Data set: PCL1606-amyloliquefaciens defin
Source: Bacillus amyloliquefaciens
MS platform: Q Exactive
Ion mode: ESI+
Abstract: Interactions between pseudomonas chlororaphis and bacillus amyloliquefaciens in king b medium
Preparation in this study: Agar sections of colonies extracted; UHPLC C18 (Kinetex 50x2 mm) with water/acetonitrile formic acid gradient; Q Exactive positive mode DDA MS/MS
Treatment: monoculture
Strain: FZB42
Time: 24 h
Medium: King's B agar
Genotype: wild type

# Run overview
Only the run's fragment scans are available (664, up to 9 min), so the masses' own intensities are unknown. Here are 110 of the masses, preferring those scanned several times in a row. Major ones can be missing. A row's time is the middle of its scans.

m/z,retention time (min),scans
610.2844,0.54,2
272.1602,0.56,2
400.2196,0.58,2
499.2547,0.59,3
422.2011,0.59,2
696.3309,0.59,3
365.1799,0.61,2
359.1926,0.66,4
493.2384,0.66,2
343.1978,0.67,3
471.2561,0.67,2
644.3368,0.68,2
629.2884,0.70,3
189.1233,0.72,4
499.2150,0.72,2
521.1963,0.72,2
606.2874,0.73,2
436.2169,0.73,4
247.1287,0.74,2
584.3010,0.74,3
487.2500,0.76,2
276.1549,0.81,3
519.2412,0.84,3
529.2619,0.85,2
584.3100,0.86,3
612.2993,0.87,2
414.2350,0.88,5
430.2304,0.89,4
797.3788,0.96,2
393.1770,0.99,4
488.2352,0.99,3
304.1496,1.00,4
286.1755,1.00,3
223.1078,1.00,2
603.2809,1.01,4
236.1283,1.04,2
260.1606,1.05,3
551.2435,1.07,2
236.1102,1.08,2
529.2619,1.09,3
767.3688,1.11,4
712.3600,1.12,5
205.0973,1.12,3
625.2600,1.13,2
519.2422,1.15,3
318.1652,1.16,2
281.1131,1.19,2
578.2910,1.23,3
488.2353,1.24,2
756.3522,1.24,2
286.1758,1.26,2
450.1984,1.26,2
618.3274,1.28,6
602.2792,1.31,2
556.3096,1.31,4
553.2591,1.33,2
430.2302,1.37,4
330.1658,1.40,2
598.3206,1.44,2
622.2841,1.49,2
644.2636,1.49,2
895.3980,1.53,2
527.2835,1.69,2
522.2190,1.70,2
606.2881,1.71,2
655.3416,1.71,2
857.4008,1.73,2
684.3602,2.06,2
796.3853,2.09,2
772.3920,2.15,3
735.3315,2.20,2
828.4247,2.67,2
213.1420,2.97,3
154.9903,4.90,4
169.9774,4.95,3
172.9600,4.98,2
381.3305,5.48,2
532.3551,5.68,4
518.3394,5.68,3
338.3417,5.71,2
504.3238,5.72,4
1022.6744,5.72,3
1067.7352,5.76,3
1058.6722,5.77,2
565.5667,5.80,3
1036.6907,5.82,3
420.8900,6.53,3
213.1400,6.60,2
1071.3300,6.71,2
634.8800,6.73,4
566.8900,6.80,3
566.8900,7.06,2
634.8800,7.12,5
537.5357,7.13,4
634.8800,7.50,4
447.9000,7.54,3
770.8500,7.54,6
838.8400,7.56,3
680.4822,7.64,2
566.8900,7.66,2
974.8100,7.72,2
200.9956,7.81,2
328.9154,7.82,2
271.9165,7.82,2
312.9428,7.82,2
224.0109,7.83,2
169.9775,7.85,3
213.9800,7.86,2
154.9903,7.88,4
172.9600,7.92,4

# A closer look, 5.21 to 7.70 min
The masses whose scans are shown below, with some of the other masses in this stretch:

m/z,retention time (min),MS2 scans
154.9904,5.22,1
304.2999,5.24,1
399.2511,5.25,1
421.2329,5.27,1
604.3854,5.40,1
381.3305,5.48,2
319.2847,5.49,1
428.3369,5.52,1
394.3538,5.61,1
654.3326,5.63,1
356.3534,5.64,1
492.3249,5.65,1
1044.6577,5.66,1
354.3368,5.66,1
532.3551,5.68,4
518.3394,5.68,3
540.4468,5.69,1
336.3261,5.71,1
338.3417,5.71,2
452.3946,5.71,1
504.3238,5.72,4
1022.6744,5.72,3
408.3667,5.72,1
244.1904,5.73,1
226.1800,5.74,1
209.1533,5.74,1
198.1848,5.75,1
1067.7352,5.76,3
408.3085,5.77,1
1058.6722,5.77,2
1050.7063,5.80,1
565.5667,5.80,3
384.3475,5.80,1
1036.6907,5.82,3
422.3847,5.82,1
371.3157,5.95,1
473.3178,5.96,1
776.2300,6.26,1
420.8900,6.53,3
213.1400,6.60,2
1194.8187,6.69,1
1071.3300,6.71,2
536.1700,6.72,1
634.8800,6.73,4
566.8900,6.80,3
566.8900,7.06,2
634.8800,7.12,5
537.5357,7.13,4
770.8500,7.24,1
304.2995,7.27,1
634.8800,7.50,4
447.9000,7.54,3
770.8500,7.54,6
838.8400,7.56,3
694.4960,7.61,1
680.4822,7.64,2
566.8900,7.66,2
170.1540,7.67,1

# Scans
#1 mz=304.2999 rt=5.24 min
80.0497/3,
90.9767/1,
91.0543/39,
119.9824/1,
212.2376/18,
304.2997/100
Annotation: [M]+ of C21H38N: Benzododecinium, CCCCCCCCCCCC[N+](C)(C)Cc1ccccc1, or an isomer much like it. Confidence 0.97. Class: Benzene and substituted derivatives.
Assigned peaks:
  80.0497 = C5H6N+
  91.0543 = C7H7+
  212.2376 = C14H30N+ (loss of C7H8)
  304.2997 = C21H38N+ precursor

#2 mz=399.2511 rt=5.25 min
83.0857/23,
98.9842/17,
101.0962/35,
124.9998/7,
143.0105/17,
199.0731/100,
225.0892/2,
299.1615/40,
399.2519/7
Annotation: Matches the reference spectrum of Tri(butoxyethyl)phosphate. Formula C18H39O7P, ion [M+H]+, structure C(C)CCOCCOP(=O)(OCCOCCCC)OCCOCCCC. (Organic acids and derivatives / Organic phosphoric acids and derivatives).
Assigned peaks:
  83.0857 = C6H11+
  98.9842 = H4O4P+
  101.0962 = C6H13O+
  124.9998 = C2H6O4P+
  143.0105 = C2H8O5P+
  199.0731 = C6H16O5P+
  225.0892 = C8H18O5P+
  299.1615 = C12H28O6P+
  399.2519 = C18H40O7P+ precursor

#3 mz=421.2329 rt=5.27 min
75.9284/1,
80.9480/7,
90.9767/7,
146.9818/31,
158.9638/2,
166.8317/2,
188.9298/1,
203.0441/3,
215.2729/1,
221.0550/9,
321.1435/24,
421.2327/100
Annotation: Appears at about the same time as scan 2, and together they fit one molecule, C18H39O7P, as [M+H]+ there and [M+Na]+ here. The ion is then C18H39NaO7P+.
Candidates for C18H39O7P [M+Na]+, with the chance of each:
  Tri(butoxyethyl)phosphate, CCCCOCCOP(=O)(OCCOCCCC)OCCOCCCC: 0.17
  not listed: 0.83
Assigned peaks:
  146.9818 = C2H5NaO4P+
  203.0441 = C6H13NaO4P+
  221.0550 = C6H15NaO5P+
  321.1435 = C12H27NaO6P+
  421.2327 = C18H39NaO7P+ precursor

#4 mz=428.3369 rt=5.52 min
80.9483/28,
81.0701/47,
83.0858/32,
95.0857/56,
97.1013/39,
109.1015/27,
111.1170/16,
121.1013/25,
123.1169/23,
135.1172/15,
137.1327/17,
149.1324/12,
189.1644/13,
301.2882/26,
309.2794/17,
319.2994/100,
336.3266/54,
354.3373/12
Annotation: Composition C24H46NO5+; not identified further. Confidence 0.96.
Assigned peaks:
  81.0701 = C6H9+
  83.0858 = C6H11+
  95.0857 = C7H11+
  97.1013 = C7H13+
  109.1015 = C8H13+
  111.1170 = C8H15+
  121.1013 = C9H13+
  123.1169 = C9H15+
  135.1172 = C10H15+
  137.1327 = C10H17+
  149.1324 = C11H17+
  189.1644 = C14H21+
  301.2882 = C22H37+
  309.2794 = C20H37O2+
  319.2994 = C22H39O+
  336.3266 = C22H42NO+ (loss of C2H4O4)
  354.3373 = C22H44NO2+ (loss of C2H2O3)

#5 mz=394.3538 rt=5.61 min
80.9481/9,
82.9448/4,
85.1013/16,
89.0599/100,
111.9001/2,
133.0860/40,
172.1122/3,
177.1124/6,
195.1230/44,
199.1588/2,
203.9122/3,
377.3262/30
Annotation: C21H48NO5+; most likely C21H44O5 as [M+NH4]+. No structure assigned. Confidence 0.96. Class: Organooxygen compounds.
Candidates for C21H44O5 [M+NH4]+, with the chance of each:
  2-[2-[2-(2-tridecoxyethoxy)ethoxy]ethoxy]ethanol, CCCCCCCCCCCCCOCCOCCOCCOCCO: 0.39
  2-[2-[2-[2-(11-methyldodecoxy)ethoxy]ethoxy]ethoxy]ethanol, CC(C)CCCCCCCCCCOCCOCCOCCOCCO: 0.11
  CCCCCCCCCC(C)CCOCCOCCOCCOCCO (in silico): 0.03
  not listed: 0.47
Assigned peaks:
  85.1013 = C6H13+
  195.1230 = C8H19O5+
  377.3262 = C21H45O5+ (loss of NH3)

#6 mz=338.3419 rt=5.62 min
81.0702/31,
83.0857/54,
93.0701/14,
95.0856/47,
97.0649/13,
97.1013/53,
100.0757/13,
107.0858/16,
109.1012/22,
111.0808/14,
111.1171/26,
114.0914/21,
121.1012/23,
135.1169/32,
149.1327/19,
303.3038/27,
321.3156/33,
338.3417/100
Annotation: Composition C22H44NO+; not identified further. Confidence 1.00. Class: Fatty Acyls.
Assigned peaks:
  81.0702 = C6H9+
  83.0857 = C6H11+
  93.0701 = C7H9+
  95.0856 = C7H11+
  97.0649 = C6H9O+
  97.1013 = C7H13+
  100.0757 = C5H10NO+
  107.0858 = C8H11+
  109.1012 = C8H13+
  111.0808 = C7H11O+
  111.1171 = C8H15+
  114.0914 = C6H12NO+
  121.1012 = C9H13+
  135.1169 = C10H15+
  149.1327 = C11H17+
  303.3038 = C22H39+ (loss of H2O + NH3)
  321.3156 = C22H41O+ (loss of NH3)
  338.3417 = C22H44NO+ precursor

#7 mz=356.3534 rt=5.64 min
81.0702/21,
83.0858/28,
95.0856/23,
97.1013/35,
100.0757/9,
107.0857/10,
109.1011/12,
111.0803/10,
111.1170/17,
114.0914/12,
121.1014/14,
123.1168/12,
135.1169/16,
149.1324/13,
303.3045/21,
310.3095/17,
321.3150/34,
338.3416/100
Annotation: Composition C22H46NO2+; not identified further. Confidence 1.00. Class: Fatty Acyls.
Assigned peaks:
  81.0702 = C6H9+
  83.0858 = C6H11+
  95.0856 = C7H11+
  97.1013 = C7H13+
  100.0757 = C5H10NO+
  107.0857 = C8H11+
  109.1011 = C8H13+
  111.0803 = C7H11O+
  111.1170 = C8H15+
  114.0914 = C6H12NO+
  121.1014 = C9H13+
  123.1168 = C9H15+
  135.1169 = C10H15+
  149.1324 = C11H17+
  303.3045 = C22H39+ (loss of 2 H2O + NH3)
  310.3095 = C20H40NO+ (loss of C2H6O)
  321.3150 = C22H41O+ (loss of H2O + NH3)
  338.3416 = C22H44NO+ (loss of H2O)

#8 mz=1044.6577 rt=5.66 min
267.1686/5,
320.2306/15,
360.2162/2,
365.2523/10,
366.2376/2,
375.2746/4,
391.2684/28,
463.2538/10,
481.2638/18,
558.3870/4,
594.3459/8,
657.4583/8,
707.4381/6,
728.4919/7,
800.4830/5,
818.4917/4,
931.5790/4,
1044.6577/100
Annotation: Level 2: Surfactin B | C52H91N7O13 | [M+Na]+ | CC(C)CCCCCCCCC1CC(=O)NC(CCC(=O)O)C(=O)NC(CC(C)C)C(=O)NC(CC(C)C)C(=O)NC(C(C)C)C(=O)NC(CC(=O)O)C(=O)NC(CC(C)C)C(=O)NC(CC(C)C)C(=O)O1 Chain, branch and double-bond positions are not determined. (Organic acids and derivatives / Peptidomimetics).
Assigned peaks:
  267.1686 = C12H24N2NaO3+
  800.4830 = C42H66N5O10+
  1044.6577 = C52H91N7NaO13+ precursor

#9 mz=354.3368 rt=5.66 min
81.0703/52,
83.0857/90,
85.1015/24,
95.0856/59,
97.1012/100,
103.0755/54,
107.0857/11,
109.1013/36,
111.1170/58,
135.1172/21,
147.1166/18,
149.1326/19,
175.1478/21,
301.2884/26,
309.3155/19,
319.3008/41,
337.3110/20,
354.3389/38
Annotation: Composition C22H44NO2+; not identified further. Confidence 0.96.
Assigned peaks:
  81.0703 = C6H9+
  83.0857 = C6H11+
  85.1015 = C6H13+
  95.0856 = C7H11+
  97.1012 = C7H13+
  103.0755 = C5H11O2+
  107.0857 = C8H11+
  109.1013 = C8H13+
  111.1170 = C8H15+
  135.1172 = C10H15+
  147.1166 = C11H15+
  149.1326 = C11H17+
  175.1478 = C13H19+
  301.2884 = C22H37+ (loss of 2 H2O + NH3)
  309.3155 = C21H41O+ (loss of CH3NO)
  319.3008 = C22H39O+ (loss of H2O + NH3)
  337.3110 = C22H41O2+ (loss of NH3)
  354.3389 = C22H44NO2+ precursor

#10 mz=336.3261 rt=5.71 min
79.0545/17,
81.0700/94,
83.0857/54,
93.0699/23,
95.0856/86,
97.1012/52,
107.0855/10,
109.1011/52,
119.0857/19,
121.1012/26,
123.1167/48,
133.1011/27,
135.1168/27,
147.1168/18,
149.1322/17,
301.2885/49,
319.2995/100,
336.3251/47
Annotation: Composition C22H42NO+; not identified further. Confidence 0.99.
Assigned peaks:
  79.0545 = C6H7+
  81.0700 = C6H9+
  83.0857 = C6H11+
  93.0699 = C7H9+
  95.0856 = C7H11+
  97.1012 = C7H13+
  107.0855 = C8H11+
  109.1011 = C8H13+
  119.0857 = C9H11+
  121.1012 = C9H13+
  123.1167 = C9H15+
  133.1011 = C10H13+
  135.1168 = C10H15+
  147.1168 = C11H15+
  149.1322 = C11H17+
  301.2885 = C22H37+ (loss of H2O + NH3)
  319.2995 = C22H39O+ (loss of NH3)
  336.3251 = C22H42NO+ precursor

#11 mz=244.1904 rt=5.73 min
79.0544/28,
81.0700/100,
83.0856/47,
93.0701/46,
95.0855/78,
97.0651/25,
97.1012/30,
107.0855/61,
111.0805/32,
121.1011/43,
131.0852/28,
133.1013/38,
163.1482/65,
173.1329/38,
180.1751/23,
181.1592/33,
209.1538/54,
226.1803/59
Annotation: Composition C13H26NO3+; not identified further. Confidence 1.00.
Candidates for C13H25NO3 [M+H]+, with the chance of each:
  13-amino-13-oxotridecanoic acid, NC(=O)CCCCCCCCCCCC(=O)O (in silico): 0.13
  not listed: 0.87
Assigned peaks:
  79.0544 = C6H7+
  81.0700 = C6H9+
  83.0856 = C6H11+
  93.0701 = C7H9+
  95.0855 = C7H11+
  97.0651 = C6H9O+
  97.1012 = C7H13+
  107.0855 = C8H11+
  111.0805 = C7H11O+
  121.1011 = C9H13+
  131.0852 = C10H11+
  133.1013 = C10H13+
  163.1482 = C12H19+
  173.1329 = C13H17+
  180.1751 = C12H22N+ (loss of CH2O2 + H2O)
  181.1592 = C12H21O+ (loss of CH5NO2)
  209.1538 = C13H21O2+ (loss of H2O + NH3)
  226.1803 = C13H24NO2+ (loss of H2O)

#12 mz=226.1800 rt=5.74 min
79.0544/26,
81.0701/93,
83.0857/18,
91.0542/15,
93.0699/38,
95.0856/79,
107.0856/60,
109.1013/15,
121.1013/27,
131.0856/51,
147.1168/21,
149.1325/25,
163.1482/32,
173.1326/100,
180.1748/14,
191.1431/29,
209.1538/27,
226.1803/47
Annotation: Level 3: related to the [M+H-H2O]+ ion of Brassylic acid, O=C(O)CCCCCCCCCCCC(=O)O, with +HN -O (-0.9840 Da). That gives C13H24NO2+. Probably O replaced by NH (such as acid to amide); the site is not known. The link is tentative.
Assigned peaks:
  79.0544 = C6H7+
  81.0701 = C6H9+
  83.0857 = C6H11+
  91.0542 = C7H7+
  93.0699 = C7H9+
  95.0856 = C7H11+
  107.0856 = C8H11+
  109.1013 = C8H13+
  121.1013 = C9H13+
  131.0856 = C10H11+
  147.1168 = C11H15+
  149.1325 = C11H17+ (loss of C2H7NO2)
  163.1482 = C12H19+ (loss of CH5NO2)
  173.1326 = C13H17+ (loss of 2 H2O + NH3)
  180.1748 = C12H22N+ (loss of CH2O2)
  191.1431 = C13H19O+ (loss of H2O + NH3)
  209.1538 = C13H21O2+ (loss of NH3)
  226.1803 = C13H24NO2+ precursor

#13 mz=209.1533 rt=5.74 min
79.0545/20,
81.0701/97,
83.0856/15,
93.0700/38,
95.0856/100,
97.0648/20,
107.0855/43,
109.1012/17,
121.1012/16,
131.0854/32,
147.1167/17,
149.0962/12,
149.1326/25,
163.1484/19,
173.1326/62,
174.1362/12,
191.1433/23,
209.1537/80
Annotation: Composition C13H21O2+; not identified further. Confidence 1.00.
Assigned peaks:
  79.0545 = C6H7+
  81.0701 = C6H9+
  83.0856 = C6H11+
  93.0700 = C7H9+
  95.0856 = C7H11+
  97.0648 = C6H9O+
  107.0855 = C8H11+
  109.1012 = C8H13+
  121.1012 = C9H13+ (loss of C4H8O2)
  131.0854 = C10H11+
  147.1167 = C11H15+ (loss of C2H6O2)
  149.0962 = C10H13O+ (loss of C3H8O)
  149.1326 = C11H17+ (loss of C2H4O2)
  163.1484 = C12H19+ (loss of CH2O2)
  173.1326 = C13H17+ (loss of 2 H2O)
  191.1433 = C13H19O+ (loss of H2O)
  209.1537 = C13H21O2+ precursor

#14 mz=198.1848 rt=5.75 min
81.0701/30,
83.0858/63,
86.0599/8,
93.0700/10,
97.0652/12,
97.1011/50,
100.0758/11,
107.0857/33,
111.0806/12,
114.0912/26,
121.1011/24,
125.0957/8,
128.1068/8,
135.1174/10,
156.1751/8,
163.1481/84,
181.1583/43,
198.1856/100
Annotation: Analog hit: 3-hydroxylauric acid | CCCCCCCCCC(O)CC(=O)O | [M+H-H2O]+ | delta -0.9840 | +HN -O. That gives C12H24NO+. Probably O replaced by NH (such as acid to amide); the site is not known. The scaffold is a hypothesis.
Assigned peaks:
  81.0701 = C6H9+
  83.0858 = C6H11+
  86.0599 = C4H8NO+
  93.0700 = C7H9+
  97.0652 = C6H9O+
  97.1011 = C7H13+
  100.0758 = C5H10NO+ (loss of C7H14)
  107.0857 = C8H11+
  111.0806 = C7H11O+ (loss of C5H13N)
  114.0912 = C6H12NO+ (loss of C6H12)
  121.1011 = C9H13+
  125.0957 = C8H13O+ (loss of C4H11N)
  128.1068 = C7H14NO+ (loss of C5H10)
  135.1174 = C10H15+
  163.1481 = C12H19+ (loss of H2O + NH3)
  181.1583 = C12H21O+ (loss of NH3)
  198.1856 = C12H24NO+ precursor

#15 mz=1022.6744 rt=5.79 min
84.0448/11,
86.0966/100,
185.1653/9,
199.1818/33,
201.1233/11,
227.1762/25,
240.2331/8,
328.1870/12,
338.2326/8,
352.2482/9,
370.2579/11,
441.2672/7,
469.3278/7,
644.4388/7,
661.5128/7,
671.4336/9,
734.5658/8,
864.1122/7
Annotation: Comes out with scan 8, and the two masses fit one molecule, C52H91N7O13, as [M+Na]+ there and [M+H]+ here. That would make the ion C52H92N7O13+.
Assigned peaks:
  84.0448 = C4H6NO+
  86.0966 = C5H12N+
  185.1653 = C10H21N2O+
  201.1233 = C9H17N2O3+
  227.1762 = C12H23N2O2+
  240.2331 = C15H30NO+

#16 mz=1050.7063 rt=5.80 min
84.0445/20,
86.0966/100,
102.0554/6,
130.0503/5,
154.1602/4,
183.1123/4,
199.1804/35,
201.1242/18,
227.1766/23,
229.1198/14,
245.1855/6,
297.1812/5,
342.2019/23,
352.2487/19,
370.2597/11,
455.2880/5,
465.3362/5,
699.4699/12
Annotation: C54H96N7O13+; most likely C54H95N7O13 as [M+H]+. No structure assigned. Confidence 0.96. Class: Peptidomimetics.
Candidates for C54H95N7O13 [M+H]+, with the chance of each:
  CC(C)CCCCCCCCCC1CC(=O)NC(CCC(=O)O)C(=O)NC(CC(C)C)C(=O)NC(CC(C)C)C(=O)NC(CC(C)C)C(=O)NC(CC(=O)O)C(=O)NC(CC(C)C)C(=O)NC(CC(C)C)C(=O)O1 (in silico): 0.19
  [Ile4,7]Surfactin, CCCCCCCCCCCCC1CC(=O)NC(CCC(=O)O)C(=O)NC(CC(C)C)C(=O)NC(CC(C)C)C(=O)NC(C(C)CC)C(=O)NC(CC(=O)O)C(=O)NC(CC(C)C)C(=O)NC(C(C)CC)C(=O)O1: 0.03
  not listed: 0.78
Assigned peaks:
  84.0445 = C4H6NO+
  86.0966 = C5H12N+
  102.0554 = C4H8NO2+
  130.0503 = C5H8NO3+
  183.1123 = C9H15N2O2+
  199.1804 = C11H23N2O+
  201.1242 = C9H17N2O3+
  227.1766 = C12H23N2O2+
  229.1198 = C11H13N6+
  245.1855 = C12H25N2O3+
  342.2019 = C16H28N3O5+

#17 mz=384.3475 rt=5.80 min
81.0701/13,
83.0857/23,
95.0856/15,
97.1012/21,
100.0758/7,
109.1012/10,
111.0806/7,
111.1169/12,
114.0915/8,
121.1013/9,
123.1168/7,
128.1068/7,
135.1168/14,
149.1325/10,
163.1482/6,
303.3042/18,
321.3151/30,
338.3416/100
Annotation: C23H46NO3+; most likely C23H45NO3 as [M+H]+. No structure assigned. Confidence 0.98.
Candidates for C23H45NO3 [M+H]+, with the chance of each:
  23-amino-23-oxotricosanoic acid, NC(=O)CCCCCCCCCCCCCCCCCCCCCC(=O)O: 0.14
  not listed: 0.86
Assigned peaks:
  81.0701 = C6H9+
  83.0857 = C6H11+
  95.0856 = C7H11+
  97.1012 = C7H13+
  100.0758 = C5H10NO+
  109.1012 = C8H13+
  111.0806 = C7H11O+
  111.1169 = C8H15+
  114.0915 = C6H12NO+
  121.1013 = C9H13+
  123.1168 = C9H15+
  128.1068 = C7H14NO+
  135.1168 = C10H15+
  149.1325 = C11H17+
  163.1482 = C12H19+
  303.3042 = C22H39+
  321.3151 = C22H41O+ (loss of CH5NO2)
  338.3416 = C22H44NO+ (loss of CH2O2)

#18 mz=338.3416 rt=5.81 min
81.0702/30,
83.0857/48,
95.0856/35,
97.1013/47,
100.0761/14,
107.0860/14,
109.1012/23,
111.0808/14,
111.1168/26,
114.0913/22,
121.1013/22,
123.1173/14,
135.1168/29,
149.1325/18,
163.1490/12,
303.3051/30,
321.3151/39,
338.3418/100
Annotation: Composition C22H44NO+; not identified further. Confidence 1.00. Class: Fatty Acyls.
Assigned peaks:
  81.0702 = C6H9+
  83.0857 = C6H11+
  95.0856 = C7H11+
  97.1013 = C7H13+
  100.0761 = C5H10NO+
  107.0860 = C8H11+
  109.1012 = C8H13+
  111.0808 = C7H11O+
  111.1168 = C8H15+
  114.0913 = C6H12NO+
  121.1013 = C9H13+
  123.1173 = C9H15+
  135.1168 = C10H15+
  149.1325 = C11H17+
  163.1490 = C12H19+
  303.3051 = C22H39+ (loss of H2O + NH3)
  321.3151 = C22H41O+ (loss of NH3)
  338.3418 = C22H44NO+ precursor

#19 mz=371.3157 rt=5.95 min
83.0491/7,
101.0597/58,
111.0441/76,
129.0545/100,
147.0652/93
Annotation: Di(2-ethylhexyl) adipate, C22H42O4, [M+H]+, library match (level 2). SMILES O=C(CCCCC(=O)OCC(CC)CCCC)OCC(CC)CCCC. (Fatty Acyls).
Assigned peaks:
  83.0491 = C5H7O+
  101.0597 = C5H9O2+
  111.0441 = C6H7O2+
  129.0545 = C6H9O3+
  147.0652 = C6H11O4+

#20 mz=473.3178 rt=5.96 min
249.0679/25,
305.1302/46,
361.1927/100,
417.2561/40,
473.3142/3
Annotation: C29H46O3P+; most likely C29H45O3P as [M+H]+. No structure assigned. Confidence 0.92. Class: Benzene and substituted derivatives.
Candidates for C29H45O3P [M+H]+, with the chance of each:
  CC(C)(C)c1ccc(OP(C)(=O)Oc2ccc(C(C)(C)C)cc2C(C)(C)C)c(C(C)(C)C)c1: 0.25
  bis(2,4-ditert-butylphenyl) methyl phosphite, COP(Oc1ccc(C(C)(C)C)cc1C(C)(C)C)Oc1ccc(C(C)(C)C)cc1C(C)(C)C: 0.14
  Cc1cc(C(C)(C)C)c(OP(O)Oc2ccc(C(C)(C)C)cc2C(C)(C)C)c(C(C)(C)C)c1: 0.11
  not listed: 0.50
Assigned peaks:
  249.0679 = C13H14O3P+
  305.1302 = C17H22O3P+
  361.1927 = C21H30O3P+
  417.2561 = C25H38O3P+ (loss of C4H8)
  473.3142 = C29H46O3P+ precursor

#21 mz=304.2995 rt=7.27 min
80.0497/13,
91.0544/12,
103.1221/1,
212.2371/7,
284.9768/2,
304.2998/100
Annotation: Composition C21H38N+; not identified further. Confidence 1.00. Class: Benzene and substituted derivatives.
Assigned peaks:
  80.0497 = C5H6N+
  91.0544 = C7H7+
  212.2371 = C14H30N+ (loss of C7H8)
  304.2998 = C21H38N+ precursor

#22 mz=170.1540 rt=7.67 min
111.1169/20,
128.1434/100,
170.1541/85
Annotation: C10H20NO+; most likely C10H19NO as [M+H]+. No structure assigned. Confidence 0.92.
Assigned peaks:
  111.1169 = C8H15+ (loss of C2H5NO)
  128.1434 = C8H18N+ (loss of C2H2O)
  170.1541 = C10H20NO+ precursor

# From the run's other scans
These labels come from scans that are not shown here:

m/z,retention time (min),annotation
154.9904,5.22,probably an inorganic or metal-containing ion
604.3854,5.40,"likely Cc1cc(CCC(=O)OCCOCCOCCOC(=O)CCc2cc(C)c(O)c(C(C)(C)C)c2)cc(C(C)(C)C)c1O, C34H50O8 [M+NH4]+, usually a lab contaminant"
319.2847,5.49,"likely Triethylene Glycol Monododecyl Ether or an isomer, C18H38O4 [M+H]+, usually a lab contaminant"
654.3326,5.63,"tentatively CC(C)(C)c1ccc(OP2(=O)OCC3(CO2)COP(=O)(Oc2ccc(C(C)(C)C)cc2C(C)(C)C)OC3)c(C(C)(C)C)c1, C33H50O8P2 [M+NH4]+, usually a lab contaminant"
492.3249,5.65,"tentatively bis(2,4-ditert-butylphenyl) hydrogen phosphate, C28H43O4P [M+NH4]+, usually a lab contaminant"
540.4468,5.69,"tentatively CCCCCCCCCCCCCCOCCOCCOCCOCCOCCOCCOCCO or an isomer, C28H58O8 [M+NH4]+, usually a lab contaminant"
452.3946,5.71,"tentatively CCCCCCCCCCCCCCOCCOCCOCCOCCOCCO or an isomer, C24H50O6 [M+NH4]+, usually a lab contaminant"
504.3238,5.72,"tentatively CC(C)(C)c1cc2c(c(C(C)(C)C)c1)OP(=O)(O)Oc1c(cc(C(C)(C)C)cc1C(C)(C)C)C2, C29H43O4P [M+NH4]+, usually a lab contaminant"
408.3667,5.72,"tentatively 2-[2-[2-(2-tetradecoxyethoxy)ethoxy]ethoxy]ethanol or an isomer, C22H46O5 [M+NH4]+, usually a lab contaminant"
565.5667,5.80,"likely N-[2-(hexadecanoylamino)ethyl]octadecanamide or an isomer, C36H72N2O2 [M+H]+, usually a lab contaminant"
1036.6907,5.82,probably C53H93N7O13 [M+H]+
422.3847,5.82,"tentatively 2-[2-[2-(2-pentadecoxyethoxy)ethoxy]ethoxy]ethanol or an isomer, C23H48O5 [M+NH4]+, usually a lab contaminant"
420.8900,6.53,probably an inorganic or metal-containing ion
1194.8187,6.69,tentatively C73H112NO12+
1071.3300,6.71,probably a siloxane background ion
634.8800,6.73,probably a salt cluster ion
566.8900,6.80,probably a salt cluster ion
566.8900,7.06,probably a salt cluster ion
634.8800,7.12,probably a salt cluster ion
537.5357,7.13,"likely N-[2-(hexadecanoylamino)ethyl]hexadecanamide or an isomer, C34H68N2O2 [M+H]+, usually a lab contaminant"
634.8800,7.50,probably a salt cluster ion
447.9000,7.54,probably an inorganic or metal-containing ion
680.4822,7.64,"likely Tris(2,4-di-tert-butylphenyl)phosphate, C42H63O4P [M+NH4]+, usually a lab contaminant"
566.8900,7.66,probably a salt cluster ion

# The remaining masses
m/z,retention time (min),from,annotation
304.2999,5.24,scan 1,"Benzododecinium or an isomer, C21H38N [M]+, usually a lab contaminant"
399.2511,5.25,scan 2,"putatively Tri(butoxyethyl)phosphate, C18H39O7P [M+H]+, usually a lab contaminant"
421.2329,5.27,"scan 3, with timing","probably [M+Na]+ of the molecule that gives 399.2511 (putatively Tri(butoxyethyl)phosphate), usually a lab contaminant"
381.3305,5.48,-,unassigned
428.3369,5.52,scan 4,C24H46NO5+
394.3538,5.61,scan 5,probably C21H44O5 [M+NH4]+
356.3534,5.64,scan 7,C22H46NO2+
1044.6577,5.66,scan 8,"putatively Surfactin B or an isomer, C52H91N7O13 [M+Na]+"
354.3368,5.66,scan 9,C22H44NO2+
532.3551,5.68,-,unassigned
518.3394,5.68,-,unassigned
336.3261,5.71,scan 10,C22H42NO+
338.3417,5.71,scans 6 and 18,C22H44NO+
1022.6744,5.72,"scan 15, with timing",probably [M+H]+ of the molecule that gives 1044.6577 (putatively Surfactin B or an isomer)
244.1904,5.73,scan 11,C13H26NO3+
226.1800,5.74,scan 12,C13H24NO2+
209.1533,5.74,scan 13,C13H21O2+
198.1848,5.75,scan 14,C12H24NO+
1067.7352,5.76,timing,probably [M+NH4]+ of the molecule that gives 1050.7063 (C54H95N7O13)
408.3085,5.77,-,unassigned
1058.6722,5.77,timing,probably [M+Na]+ of the molecule that gives 1036.6907 (C53H93N7O13)
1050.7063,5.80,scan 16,probably C54H95N7O13 [M+H]+
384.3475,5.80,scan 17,probably C23H45NO3 [M+H]+
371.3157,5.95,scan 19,"putatively Di(2-ethylhexyl) adipate, C22H42O4 [M+H]+, usually a lab contaminant"
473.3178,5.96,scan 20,probably C29H45O3P [M+H]+
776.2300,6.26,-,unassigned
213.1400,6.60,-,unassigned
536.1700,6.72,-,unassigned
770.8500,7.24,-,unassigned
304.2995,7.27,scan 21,C21H38N+
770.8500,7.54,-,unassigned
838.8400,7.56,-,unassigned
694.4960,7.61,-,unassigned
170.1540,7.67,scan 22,probably C10H19NO [M+H]+

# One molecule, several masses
- At 5.25 min, 2 masses probably come from one molecule, putatively Tri(butoxyethyl)phosphate (C18H39O7P), usually a lab contaminant: 399.2511 [M+H]+ and 421.2329 [M+Na]+.
- At 5.66 min, 2 masses probably come from one molecule, putatively Surfactin B or an isomer (C52H91N7O13): 1044.6577 [M+Na]+ and 1022.6744 [M+H]+.
- At 5.80 min, 2 masses probably come from one molecule, C54H95N7O13: 1050.7063 [M+H]+ and 1067.7352 [M+NH4]+.
- At 5.82 min, 2 masses probably come from one molecule, C53H93N7O13: 1036.6907 [M+H]+ and 1058.6722 [M+Na]+.